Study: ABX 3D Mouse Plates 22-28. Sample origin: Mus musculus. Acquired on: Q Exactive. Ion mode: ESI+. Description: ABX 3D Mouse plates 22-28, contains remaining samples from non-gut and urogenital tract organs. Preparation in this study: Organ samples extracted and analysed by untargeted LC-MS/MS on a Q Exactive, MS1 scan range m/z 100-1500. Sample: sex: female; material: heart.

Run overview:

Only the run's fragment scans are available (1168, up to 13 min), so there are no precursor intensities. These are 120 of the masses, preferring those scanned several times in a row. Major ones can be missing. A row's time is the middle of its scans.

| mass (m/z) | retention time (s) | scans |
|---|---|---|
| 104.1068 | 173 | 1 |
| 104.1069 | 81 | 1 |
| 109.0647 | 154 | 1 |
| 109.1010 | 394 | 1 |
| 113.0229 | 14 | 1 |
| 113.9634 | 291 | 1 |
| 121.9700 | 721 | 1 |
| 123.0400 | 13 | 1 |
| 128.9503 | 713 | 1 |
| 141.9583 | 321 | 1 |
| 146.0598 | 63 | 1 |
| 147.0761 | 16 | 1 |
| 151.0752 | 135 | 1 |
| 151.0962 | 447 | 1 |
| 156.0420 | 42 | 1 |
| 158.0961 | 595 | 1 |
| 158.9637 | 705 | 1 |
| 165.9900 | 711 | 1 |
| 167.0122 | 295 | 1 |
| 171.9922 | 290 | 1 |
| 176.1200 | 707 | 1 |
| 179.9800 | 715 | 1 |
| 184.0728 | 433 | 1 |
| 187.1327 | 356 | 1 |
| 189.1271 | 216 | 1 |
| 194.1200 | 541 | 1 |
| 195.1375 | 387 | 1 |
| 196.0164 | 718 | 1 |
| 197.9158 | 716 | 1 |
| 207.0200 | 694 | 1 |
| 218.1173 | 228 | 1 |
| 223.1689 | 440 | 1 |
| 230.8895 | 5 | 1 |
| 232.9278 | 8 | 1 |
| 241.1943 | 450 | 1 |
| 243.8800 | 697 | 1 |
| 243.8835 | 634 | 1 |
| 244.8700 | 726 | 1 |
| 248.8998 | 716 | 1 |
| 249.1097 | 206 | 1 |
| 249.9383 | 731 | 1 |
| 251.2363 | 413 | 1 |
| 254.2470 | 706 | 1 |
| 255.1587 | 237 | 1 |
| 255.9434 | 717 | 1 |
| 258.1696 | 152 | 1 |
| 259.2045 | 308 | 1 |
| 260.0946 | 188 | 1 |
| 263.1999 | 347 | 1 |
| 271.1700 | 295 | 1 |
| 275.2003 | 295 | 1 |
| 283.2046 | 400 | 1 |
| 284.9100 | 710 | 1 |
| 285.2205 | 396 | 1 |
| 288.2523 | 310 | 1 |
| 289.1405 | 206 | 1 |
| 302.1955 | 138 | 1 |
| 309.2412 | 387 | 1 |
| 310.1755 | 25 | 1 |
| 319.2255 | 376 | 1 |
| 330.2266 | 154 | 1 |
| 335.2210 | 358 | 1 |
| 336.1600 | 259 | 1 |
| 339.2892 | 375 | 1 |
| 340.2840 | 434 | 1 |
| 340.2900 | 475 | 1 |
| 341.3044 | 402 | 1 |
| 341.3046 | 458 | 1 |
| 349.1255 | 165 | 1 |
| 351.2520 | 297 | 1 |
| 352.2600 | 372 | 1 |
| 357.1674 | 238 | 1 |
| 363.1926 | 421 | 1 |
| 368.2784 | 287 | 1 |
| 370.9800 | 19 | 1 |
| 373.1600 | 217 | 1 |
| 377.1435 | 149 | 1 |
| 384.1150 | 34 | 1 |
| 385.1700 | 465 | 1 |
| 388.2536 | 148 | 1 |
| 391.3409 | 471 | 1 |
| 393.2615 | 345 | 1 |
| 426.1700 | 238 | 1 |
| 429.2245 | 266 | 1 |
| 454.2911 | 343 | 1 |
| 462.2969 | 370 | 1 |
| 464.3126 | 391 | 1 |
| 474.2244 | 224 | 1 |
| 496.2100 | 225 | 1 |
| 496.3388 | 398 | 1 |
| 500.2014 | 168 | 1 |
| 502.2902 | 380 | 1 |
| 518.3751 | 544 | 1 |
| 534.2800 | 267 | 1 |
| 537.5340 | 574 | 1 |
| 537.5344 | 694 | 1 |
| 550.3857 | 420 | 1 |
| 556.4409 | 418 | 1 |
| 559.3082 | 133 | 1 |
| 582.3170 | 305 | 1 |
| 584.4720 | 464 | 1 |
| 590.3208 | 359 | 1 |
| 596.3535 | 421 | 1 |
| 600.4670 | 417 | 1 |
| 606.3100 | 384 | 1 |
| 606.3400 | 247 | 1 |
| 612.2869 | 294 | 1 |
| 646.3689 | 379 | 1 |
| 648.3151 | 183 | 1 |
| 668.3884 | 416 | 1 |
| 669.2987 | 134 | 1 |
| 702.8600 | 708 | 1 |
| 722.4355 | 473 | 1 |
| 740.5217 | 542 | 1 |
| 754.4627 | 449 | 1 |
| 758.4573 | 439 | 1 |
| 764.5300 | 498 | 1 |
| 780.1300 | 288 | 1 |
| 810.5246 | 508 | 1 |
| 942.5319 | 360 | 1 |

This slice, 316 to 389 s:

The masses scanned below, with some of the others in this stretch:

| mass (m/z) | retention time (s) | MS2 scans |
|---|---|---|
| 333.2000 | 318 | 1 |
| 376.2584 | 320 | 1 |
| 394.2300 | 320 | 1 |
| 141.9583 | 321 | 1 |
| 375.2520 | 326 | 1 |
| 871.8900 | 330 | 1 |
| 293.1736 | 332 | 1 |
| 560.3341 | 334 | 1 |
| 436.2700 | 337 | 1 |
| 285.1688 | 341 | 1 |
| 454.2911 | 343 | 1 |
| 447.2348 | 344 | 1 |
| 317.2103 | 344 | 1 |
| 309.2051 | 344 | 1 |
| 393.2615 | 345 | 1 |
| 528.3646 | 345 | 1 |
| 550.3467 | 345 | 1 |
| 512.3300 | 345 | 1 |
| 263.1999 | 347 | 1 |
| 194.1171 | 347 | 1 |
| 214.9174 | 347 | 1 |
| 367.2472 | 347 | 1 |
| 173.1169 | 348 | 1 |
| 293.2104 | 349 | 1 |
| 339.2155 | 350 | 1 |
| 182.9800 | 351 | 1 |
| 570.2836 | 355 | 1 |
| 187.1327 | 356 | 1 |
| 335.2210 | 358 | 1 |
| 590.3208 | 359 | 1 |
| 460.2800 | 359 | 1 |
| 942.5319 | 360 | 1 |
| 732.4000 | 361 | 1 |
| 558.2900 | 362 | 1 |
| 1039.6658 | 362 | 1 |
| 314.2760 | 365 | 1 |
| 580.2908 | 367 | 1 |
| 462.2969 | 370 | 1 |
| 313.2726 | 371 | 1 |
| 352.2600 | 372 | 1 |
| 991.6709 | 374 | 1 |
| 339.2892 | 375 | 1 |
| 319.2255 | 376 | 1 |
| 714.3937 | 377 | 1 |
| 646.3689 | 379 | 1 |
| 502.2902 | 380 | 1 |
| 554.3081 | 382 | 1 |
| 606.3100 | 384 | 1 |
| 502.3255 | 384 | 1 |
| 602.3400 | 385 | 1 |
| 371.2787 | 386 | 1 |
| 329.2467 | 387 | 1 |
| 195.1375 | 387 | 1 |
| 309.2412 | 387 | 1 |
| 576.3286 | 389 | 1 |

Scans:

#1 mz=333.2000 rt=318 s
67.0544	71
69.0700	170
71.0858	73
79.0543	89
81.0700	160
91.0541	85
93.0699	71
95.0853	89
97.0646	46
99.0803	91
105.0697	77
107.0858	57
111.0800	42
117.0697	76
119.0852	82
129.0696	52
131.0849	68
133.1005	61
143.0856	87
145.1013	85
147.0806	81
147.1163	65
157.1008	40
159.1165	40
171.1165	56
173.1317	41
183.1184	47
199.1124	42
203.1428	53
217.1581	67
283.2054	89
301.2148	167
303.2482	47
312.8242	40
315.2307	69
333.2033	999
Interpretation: Fragments with one fitting formula: 173.1317 C13H17+, 171.1165 C13H15+, 159.1165 C12H15+, 157.1008 C12H13+, 147.1163 C11H15+, 145.1013 C11H13+, 143.0856 C11H11+, 133.1005 C10H13+, 131.0849 C10H11+, 129.0696 C10H9+, 119.0852 C9H11+, 117.0697 C9H9+, 111.0800 C7H11O+, 107.0858 C8H11+, 105.0697 C8H9+, 99.0803 C6H11O+, 97.0646 C6H9O+, 95.0853 C7H11+, 93.0699 C7H9+, 91.0541 C7H7+, 81.0700 C6H9+, 79.0543 C6H7+, 71.0858 C5H11+, 69.0700 C5H9+, 67.0544 C5H7+. Often a marker: 91.0541 (benzyl or tropylium); isomers are possible. No confident formula. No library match.

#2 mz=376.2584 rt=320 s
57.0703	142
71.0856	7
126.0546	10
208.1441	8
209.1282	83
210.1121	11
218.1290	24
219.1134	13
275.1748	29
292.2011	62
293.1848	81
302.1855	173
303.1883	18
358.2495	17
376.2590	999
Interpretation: Composition C21H34N3O3+; not identified further. (p = 0.97). Likely class: Benzene and substituted derivatives.
Peak assignments:
- 376.2590 C21H34N3O3+ precursor
- 358.2495 C21H32N3O2+ (loss of H2O)
- 302.1855 C17H24N3O2+ (loss of C4H10O)
- 293.1848 C16H25N2O3+ (loss of C5H9N)
- 292.2011 C16H26N3O2+ (loss of C5H8O)
- 275.1748 C16H23N2O2+ (loss of C5H11NO)
- 219.1134 C12H15N2O2+ (loss of C9H19NO)
- 218.1290 C12H16N3O+ (loss of C9H18O2)
- 210.1121 C11H16NO3+ (loss of C10H18N2)
- 209.1282 C11H17N2O2+ (loss of C10H17NO)
- 208.1441 C11H18N3O+ (loss of C10H16O2)
- 126.0546 C6H8NO2+
- 71.0856 C5H11+
- 57.0703 C4H9+

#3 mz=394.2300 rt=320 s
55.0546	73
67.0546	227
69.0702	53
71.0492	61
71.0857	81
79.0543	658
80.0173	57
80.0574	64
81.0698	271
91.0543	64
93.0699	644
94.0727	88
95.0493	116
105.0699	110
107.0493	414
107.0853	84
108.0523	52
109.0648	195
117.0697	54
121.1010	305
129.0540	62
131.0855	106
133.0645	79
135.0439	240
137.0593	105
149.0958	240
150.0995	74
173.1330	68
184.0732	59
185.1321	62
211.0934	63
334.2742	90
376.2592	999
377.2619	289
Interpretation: Fragments with one fitting formula: 149.0958 C10H13O+, 131.0855 C10H11+, 121.1010 C9H13+, 117.0697 C9H9+, 109.0648 C7H9O+, 107.0853 C8H11+, 107.0493 C7H7O+, 105.0699 C8H9+, 95.0493 C6H7O+, 93.0699 C7H9+, 91.0543 C7H7+, 81.0698 C6H9+, 79.0543 C6H7+, 71.0857 C5H11+, 71.0492 C4H7O+, 69.0702 C5H9+, 67.0546 C5H7+, 55.0546 C4H7+. No confident formula. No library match.

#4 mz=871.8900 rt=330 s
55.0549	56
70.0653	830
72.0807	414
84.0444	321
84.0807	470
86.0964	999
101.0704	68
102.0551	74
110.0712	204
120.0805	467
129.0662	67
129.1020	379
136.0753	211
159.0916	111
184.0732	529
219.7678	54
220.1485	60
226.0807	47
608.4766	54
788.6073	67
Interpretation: Fragments with one fitting formula: 159.0916 C10H11N2+, 136.0753 C8H10NO+, 129.1020 C6H13N2O+, 129.0662 C5H9N2O2+, 120.0805 C8H10N+, 110.0712 C5H8N3+, 102.0551 C4H8NO2+, 101.0704 C4H9N2O+, 86.0964 C5H12N+, 84.0807 C5H10N+, 84.0444 C4H6NO+, 72.0807 C4H10N+, 70.0653 C4H8N+. Often a marker: 136.0753 (tyrosine immonium), 120.0805 (phenylalanine immonium), 110.0712 (histidine immonium); isomers are possible. No confident formula. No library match.

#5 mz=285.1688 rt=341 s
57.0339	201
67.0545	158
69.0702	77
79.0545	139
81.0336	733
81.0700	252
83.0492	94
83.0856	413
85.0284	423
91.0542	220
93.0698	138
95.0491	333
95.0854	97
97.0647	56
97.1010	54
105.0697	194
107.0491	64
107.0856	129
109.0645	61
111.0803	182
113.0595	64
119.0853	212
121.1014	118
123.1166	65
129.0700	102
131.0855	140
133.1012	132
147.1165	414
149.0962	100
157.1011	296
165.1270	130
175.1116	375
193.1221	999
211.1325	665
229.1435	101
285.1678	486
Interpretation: Composition C15H25O5+; not identified further. (p = 1.00). Likely class: Fatty Acyls.
Peak assignments:
- 285.1678 C15H25O5+ precursor
- 229.1435 C12H21O4+ (loss of C3H4O)
- 211.1325 C12H19O3+ (loss of C3H6O2)
- 193.1221 C12H17O2+ (loss of C3H8O3)
- 175.1116 C12H15O+
- 165.1270 C11H17O+ (loss of C4H8O4)
- 157.1011 C12H13+
- 149.0962 C10H13O+ (loss of C5H12O4)
- 147.1165 C11H15+ (loss of C4H10O5)
- 133.1012 C10H13+ (loss of C5H12O5)
- 131.0855 C10H11+
- 129.0700 C10H9+
- 123.1166 C9H15+ (loss of C6H10O5)
- 121.1014 C9H13+ (loss of C6H12O5)
- 119.0853 C9H11+ (loss of C6H14O5)
- 113.0595 C6H9O2+ (loss of C9H16O3)
- 111.0803 C7H11O+ (loss of C8H14O4)
- 109.0645 C7H9O+ (loss of C8H16O4)
- 107.0856 C8H11+ (loss of C7H14O5)
- 107.0491 C7H7O+ (loss of C8H18O4)
- 105.0697 C8H9+ (loss of C7H16O5)
- 97.1010 C7H13+ (loss of C8H12O5)
- 97.0647 C6H9O+ (loss of C9H16O4)
- 95.0854 C7H11+ (loss of C8H14O5)
- 95.0491 C6H7O+ (loss of C9H18O4)
- 93.0698 C7H9+ (loss of C8H16O5)
- 91.0542 C7H7+ (loss of C8H18O5)
- 85.0284 C4H5O2+
- 83.0856 C6H11+
- 83.0492 C5H7O+
- 81.0700 C6H9+
- 81.0336 C5H5O+
- 79.0545 C6H7+
- 69.0702 C5H9+
- 67.0545 C5H7+
- 57.0339 C3H5O+

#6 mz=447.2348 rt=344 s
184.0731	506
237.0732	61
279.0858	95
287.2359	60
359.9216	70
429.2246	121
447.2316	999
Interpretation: Losses from the precursor: H2O to 429.2246. Formula candidates: C23H36NaO7+ 0.83. The first would be C23H36O7 as [M+Na]+. Under C23H36NaO7+: assigned ions: 429.2246 C23H34NaO6+, 287.2359 C20H31O+, 279.0858 C14H15O6+, 237.0732 C10H14NaO5+. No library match.

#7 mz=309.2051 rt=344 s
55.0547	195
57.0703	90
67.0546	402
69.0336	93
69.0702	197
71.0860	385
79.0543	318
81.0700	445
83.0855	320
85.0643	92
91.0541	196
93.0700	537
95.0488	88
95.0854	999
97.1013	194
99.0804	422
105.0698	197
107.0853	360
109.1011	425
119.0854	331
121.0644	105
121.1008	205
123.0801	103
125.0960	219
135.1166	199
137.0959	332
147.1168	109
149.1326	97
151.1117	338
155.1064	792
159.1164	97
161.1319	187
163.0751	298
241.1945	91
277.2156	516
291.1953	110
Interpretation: Composition C18H29O4+; not identified further. This scan alone may not settle the call. (p = 0.98).
Peak assignments:
- 291.1953 C18H27O3+ (loss of H2O)
- 163.0751 C10H11O2+ (loss of C8H18O2)
- 161.1319 C12H17+ (loss of C6H12O4)
- 159.1164 C12H15+ (loss of C6H14O4)
- 155.1064 C9H15O2+ (loss of C9H14O2)
- 151.1117 C10H15O+ (loss of C8H14O3)
- 149.1326 C11H17+ (loss of C7H12O4)
- 147.1168 C11H15+ (loss of C7H14O4)
- 137.0959 C9H13O+ (loss of C9H16O3)
- 135.1166 C10H15+ (loss of C8H14O4)
- 125.0960 C8H13O+ (loss of C10H16O3)
- 123.0801 C8H11O+ (loss of C10H18O3)
- 121.1008 C9H13+ (loss of C9H16O4)
- 121.0644 C8H9O+ (loss of C10H20O3)
- 119.0854 C9H11+ (loss of C9H18O4)
- 109.1011 C8H13+
- 107.0853 C8H11+
- 105.0698 C8H9+
- 99.0804 C6H11O+
- 97.1013 C7H13+
- 95.0854 C7H11+
- 95.0488 C6H7O+
- 93.0700 C7H9+
- 91.0541 C7H7+
- 85.0643 C5H9O+
- 83.0855 C6H11+
- 81.0700 C6H9+
- 79.0543 C6H7+
- 71.0860 C5H11+
- 69.0702 C5H9+
- 69.0336 C4H5O+
- 67.0546 C5H7+
- 57.0703 C4H9+
- 55.0547 C4H7+

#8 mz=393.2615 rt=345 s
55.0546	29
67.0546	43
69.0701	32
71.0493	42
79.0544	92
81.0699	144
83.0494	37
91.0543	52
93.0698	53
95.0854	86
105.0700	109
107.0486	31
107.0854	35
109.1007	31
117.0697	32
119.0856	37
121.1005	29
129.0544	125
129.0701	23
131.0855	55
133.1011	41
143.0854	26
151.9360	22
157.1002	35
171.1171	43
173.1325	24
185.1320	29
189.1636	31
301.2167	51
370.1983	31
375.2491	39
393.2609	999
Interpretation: Ion formula probably C23H37O5+. This scan alone may not settle the call. (p = 0.79).
Peak assignments:
- 393.2609 C23H37O5+ precursor
- 301.2167 C20H29O2+ (loss of C3H8O3)
- 189.1636 C14H21+
- 185.1320 C14H17+
- 173.1325 C13H17+
- 171.1171 C13H15+
- 157.1002 C12H13+
- 143.0854 C11H11+
- 133.1011 C10H13+
- 131.0855 C10H11+
- 129.0701 C10H9+
- 129.0544 C6H9O3+
- 121.1005 C9H13+
- 119.0856 C9H11+
- 117.0697 C9H9+
- 109.1007 C8H13+
- 107.0854 C8H11+
- 107.0486 C7H7O+
- 105.0700 C8H9+
- 95.0854 C7H11+
- 93.0698 C7H9+
- 91.0543 C7H7+
- 83.0494 C5H7O+
- 81.0699 C6H9+
- 79.0544 C6H7+
- 71.0493 C4H7O+
- 69.0701 C5H9+
- 67.0546 C5H7+
- 55.0546 C4H7+

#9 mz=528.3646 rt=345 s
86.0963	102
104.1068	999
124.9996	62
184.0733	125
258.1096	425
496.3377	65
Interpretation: Fragments with one fitting formula: 104.1068 C5H14NO+, 86.0963 C5H12N+. Often a marker: 104.1068 (choline); isomers are possible. Formula candidates: C25H55NO8P+ 0.45. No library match.

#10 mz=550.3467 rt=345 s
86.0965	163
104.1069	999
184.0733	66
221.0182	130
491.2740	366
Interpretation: Losses from the precursor: C3H9N to 491.2740. Formula candidates: C25H54NNaO8P+ 0.78. The first would be C25H54NO8P as [M+Na]+. Under C25H54NNaO8P+: assigned ions: 491.2740 C22H45NaO8P+, 221.0182 C5H11NaO6P+, 104.1069 C5H14NO+, 86.0965 C5H12N+. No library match.

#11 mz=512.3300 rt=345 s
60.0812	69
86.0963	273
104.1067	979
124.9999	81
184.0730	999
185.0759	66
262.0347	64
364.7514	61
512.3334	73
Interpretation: Fragments with one fitting formula: 104.1067 C5H14NO+, 86.0963 C5H12N+, 60.0812 C3H10N+. Often a marker: 104.1067 (choline); isomers are possible. No confident formula. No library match.

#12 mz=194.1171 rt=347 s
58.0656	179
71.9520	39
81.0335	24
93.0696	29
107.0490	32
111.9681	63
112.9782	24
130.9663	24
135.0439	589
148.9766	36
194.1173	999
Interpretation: Tentatively (4-carboxyphenyl)methyl-trimethylazanium, C[N+](C)(C)Cc1ccc(C(=O)O)cc1 (C11H16NO2, [M]+). (p = 0.55).
Peak assignments:
- 194.1173 C11H16NO2+ precursor
- 135.0439 C8H7O2+ (loss of C3H9N)
- 107.0490 C7H7O+ (loss of C4H9NO)
- 93.0696 C7H9+ (loss of C4H7NO2)
- 81.0335 C5H5O+ (loss of C6H11NO)
- 58.0656 C3H8N+ (loss of C8H8O2)
Structure candidates for C11H16NO2 [M]+, most likely first:
- (4-carboxyphenyl)methyl-trimethylazanium, C[N+](C)(C)Cc1ccc(C(=O)O)cc1: 0.55
- (3-carboxyphenyl)methyl-trimethylazanium, C[N+](C)(C)Cc1cccc(C(=O)O)c1: 0.06
- other: 0.39

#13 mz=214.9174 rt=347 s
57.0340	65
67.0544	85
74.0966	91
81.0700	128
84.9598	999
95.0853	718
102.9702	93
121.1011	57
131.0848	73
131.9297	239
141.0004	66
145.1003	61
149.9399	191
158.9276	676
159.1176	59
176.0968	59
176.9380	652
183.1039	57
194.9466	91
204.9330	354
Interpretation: Reads as inorganic or metal-containing ion. This scan alone may not settle the call. (p = 0.78)

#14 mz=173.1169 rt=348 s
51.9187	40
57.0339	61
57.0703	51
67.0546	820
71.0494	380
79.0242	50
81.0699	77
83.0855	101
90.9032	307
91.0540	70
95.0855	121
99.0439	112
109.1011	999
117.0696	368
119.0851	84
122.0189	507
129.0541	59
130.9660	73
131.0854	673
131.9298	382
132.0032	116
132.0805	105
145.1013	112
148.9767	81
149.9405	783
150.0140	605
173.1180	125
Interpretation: C9H17O3+; most likely C9H16O3 as [M+H]+. No structure assigned.

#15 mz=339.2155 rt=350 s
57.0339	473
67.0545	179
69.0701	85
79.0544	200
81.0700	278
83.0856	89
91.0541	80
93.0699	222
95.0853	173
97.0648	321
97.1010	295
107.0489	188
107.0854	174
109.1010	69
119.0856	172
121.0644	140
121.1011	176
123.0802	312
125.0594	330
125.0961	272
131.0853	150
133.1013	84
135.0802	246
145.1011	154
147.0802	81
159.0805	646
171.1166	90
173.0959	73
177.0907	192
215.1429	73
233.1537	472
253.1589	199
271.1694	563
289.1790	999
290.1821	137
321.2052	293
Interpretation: Composition C19H31O5+; not identified further. (p = 1.00).
Peak assignments:
- 321.2052 C19H29O4+ (loss of H2O)
- 289.1790 C18H25O3+
- 271.1694 C18H23O2+
- 253.1589 C18H21O+
- 233.1537 C15H21O2+ (loss of C4H10O3)
- 177.0907 C11H13O2+ (loss of C8H18O3)
- 173.0959 C12H13O+
- 171.1166 C13H15+
- 159.0805 C11H11O+
- 147.0802 C10H11O+ (loss of C9H20O4)
- 145.1011 C11H13+ (loss of C8H18O5)
- 135.0802 C9H11O+
- 133.1013 C10H13+
- 131.0853 C10H11+
- 125.0961 C8H13O+
- 125.0594 C7H9O2+
- 123.0802 C8H11O+
- 121.1011 C9H13+
- 121.0644 C8H9O+
- 119.0856 C9H11+
- 109.1010 C8H13+
- 107.0854 C8H11+
- 107.0489 C7H7O+
- 97.1010 C7H13+
- 97.0648 C6H9O+
- 95.0853 C7H11+
- 93.0699 C7H9+
- 91.0541 C7H7+
- 83.0856 C6H11+
- 81.0700 C6H9+
- 79.0544 C6H7+
- 69.0701 C5H9+
- 67.0545 C5H7+
- 57.0339 C3H5O+

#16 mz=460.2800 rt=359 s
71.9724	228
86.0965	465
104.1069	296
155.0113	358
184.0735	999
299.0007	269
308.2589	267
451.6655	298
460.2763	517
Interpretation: Fragments with one fitting formula: 104.1069 C5H14NO+, 86.0965 C5H12N+. Often a marker: 104.1069 (choline); isomers are possible. No confident formula. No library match.

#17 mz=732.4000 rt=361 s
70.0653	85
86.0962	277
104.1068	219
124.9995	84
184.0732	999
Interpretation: Fragments with one fitting formula: 104.1068 C5H14NO+, 86.0962 C5H12N+, 70.0653 C4H8N+. Often a marker: 104.1068 (choline); isomers are possible. No confident formula. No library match.

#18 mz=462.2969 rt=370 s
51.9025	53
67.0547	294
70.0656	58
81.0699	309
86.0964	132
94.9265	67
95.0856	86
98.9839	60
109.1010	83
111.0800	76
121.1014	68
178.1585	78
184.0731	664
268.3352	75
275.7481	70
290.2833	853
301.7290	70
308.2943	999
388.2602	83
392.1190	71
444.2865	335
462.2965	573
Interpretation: Composition C23H45NO6P+; not identified further. (p = 0.95). Likely class: Glycerophospholipids.
Peak assignments:
- 462.2965 C23H45NO6P+ precursor
- 444.2865 C23H43NO5P+ (loss of H2O)
- 388.2602 C20H39NO4P+ (loss of C3H6O2)
- 308.2943 C20H38NO+ (loss of C3H7O5P)
- 290.2833 C20H36N+ (loss of C3H9O6P)
- 184.0731 C5H15NO4P+
- 178.1585 C12H20N+
- 121.1014 C9H13+
- 111.0800 C7H11O+
- 109.1010 C8H13+
- 98.9839 H4O4P+
- 95.0856 C7H11+
- 86.0964 C5H12N+
- 81.0699 C6H9+
- 70.0656 C4H8N+
- 67.0547 C5H7+

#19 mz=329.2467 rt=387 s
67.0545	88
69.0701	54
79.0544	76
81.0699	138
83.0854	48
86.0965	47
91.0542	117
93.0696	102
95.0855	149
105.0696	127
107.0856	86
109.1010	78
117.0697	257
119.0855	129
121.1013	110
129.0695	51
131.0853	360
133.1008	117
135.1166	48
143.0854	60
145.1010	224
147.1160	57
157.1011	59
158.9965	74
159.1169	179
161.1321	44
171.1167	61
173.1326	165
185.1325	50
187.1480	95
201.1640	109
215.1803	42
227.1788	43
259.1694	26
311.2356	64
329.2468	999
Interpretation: [M+H]+ of FA 22:6, C22H32O2; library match, given at the level the spectrum supports. The chain is known only by its carbons and double bonds. Compound class: fatty acid.
Peak assignments:
- 329.2468 C22H33O2+ precursor
- 311.2356 C22H31O+ (loss of H2O)
- 259.1694 C17H23O2+ (loss of C5H10)
- 201.1640 C15H21+ (loss of C7H12O2)
- 187.1480 C14H19+ (loss of C8H14O2)
- 185.1325 C14H17+ (loss of C8H16O2)
- 173.1326 C13H17+ (loss of C9H16O2)
- 171.1167 C13H15+ (loss of C9H18O2)
- 161.1321 C12H17+ (loss of C10H16O2)
- 159.1169 C12H15+ (loss of C10H18O2)
- 157.1011 C12H13+ (loss of C10H20O2)
- 147.1160 C11H15+ (loss of C11H18O2)
- 145.1010 C11H13+ (loss of C11H20O2)
- 143.0854 C11H11+ (loss of C11H22O2)
- 135.1166 C10H15+ (loss of C12H18O2)
- 133.1008 C10H13+ (loss of C12H20O2)
- 131.0853 C10H11+ (loss of C12H22O2)
- 129.0695 C10H9+
- 121.1013 C9H13+
- 119.0855 C9H11+
- 117.0697 C9H9+
- 109.1010 C8H13+
- 107.0856 C8H11+
- 105.0696 C8H9+
- 95.0855 C7H11+
- 93.0696 C7H9+
- 91.0542 C7H7+
- 81.0699 C6H9+
- 79.0544 C6H7+
- 69.0701 C5H9+
- 67.0545 C5H7+

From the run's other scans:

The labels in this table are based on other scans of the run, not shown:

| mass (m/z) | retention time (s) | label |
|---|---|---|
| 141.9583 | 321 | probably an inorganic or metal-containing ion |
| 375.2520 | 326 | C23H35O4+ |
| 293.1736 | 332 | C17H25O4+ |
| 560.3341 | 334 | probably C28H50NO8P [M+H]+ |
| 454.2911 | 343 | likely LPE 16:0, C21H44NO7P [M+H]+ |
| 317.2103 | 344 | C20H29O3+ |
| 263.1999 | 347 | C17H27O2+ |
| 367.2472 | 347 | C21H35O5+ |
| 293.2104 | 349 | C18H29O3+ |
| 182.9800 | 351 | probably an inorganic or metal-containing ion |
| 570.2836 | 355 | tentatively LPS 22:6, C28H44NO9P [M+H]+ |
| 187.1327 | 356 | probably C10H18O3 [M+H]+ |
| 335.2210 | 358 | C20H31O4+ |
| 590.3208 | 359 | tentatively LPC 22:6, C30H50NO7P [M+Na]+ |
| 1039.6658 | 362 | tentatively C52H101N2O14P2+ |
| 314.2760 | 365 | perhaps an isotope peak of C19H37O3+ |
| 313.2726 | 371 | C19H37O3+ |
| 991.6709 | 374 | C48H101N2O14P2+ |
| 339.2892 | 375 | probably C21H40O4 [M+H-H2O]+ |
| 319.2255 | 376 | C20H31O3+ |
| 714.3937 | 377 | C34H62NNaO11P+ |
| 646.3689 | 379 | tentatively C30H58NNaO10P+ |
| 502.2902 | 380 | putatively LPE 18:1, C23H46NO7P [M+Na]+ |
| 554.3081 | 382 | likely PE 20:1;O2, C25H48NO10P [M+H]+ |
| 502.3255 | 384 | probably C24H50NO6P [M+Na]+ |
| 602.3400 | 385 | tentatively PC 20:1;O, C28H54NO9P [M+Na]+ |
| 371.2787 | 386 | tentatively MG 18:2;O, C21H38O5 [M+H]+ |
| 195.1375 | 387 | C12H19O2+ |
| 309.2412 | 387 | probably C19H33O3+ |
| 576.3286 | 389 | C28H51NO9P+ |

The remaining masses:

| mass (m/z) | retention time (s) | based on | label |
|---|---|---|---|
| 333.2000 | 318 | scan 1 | unknown |
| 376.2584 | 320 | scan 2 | C21H34N3O3+ |
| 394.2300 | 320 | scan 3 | unknown |
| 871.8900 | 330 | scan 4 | unknown |
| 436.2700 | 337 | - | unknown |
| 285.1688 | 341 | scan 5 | C15H25O5+ |
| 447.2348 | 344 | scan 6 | unknown |
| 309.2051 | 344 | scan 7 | probably C18H29O4+ |
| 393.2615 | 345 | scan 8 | tentatively C23H37O5+ |
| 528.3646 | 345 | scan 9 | unknown |
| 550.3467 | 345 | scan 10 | unknown |
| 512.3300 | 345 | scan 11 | unknown |
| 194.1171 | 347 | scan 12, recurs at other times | tentatively (4-carboxyphenyl)methyl-trimethylazanium, C11H16NO2 [M]+, usually a lab contaminant (perhaps background, or a peak's tail) |
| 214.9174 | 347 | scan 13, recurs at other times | probably an inorganic or metal-containing ion (perhaps background, or a peak's tail) |
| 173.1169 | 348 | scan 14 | probably C9H16O3 [M+H]+ |
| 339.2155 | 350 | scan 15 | C19H31O5+ |
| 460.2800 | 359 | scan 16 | unknown |
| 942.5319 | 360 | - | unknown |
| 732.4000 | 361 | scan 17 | unknown |
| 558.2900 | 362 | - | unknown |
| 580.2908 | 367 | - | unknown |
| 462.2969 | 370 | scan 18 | C23H45NO6P+ |
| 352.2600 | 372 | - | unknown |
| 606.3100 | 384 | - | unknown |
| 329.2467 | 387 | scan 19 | putatively FA 22:6, C22H32O2 [M+H]+ |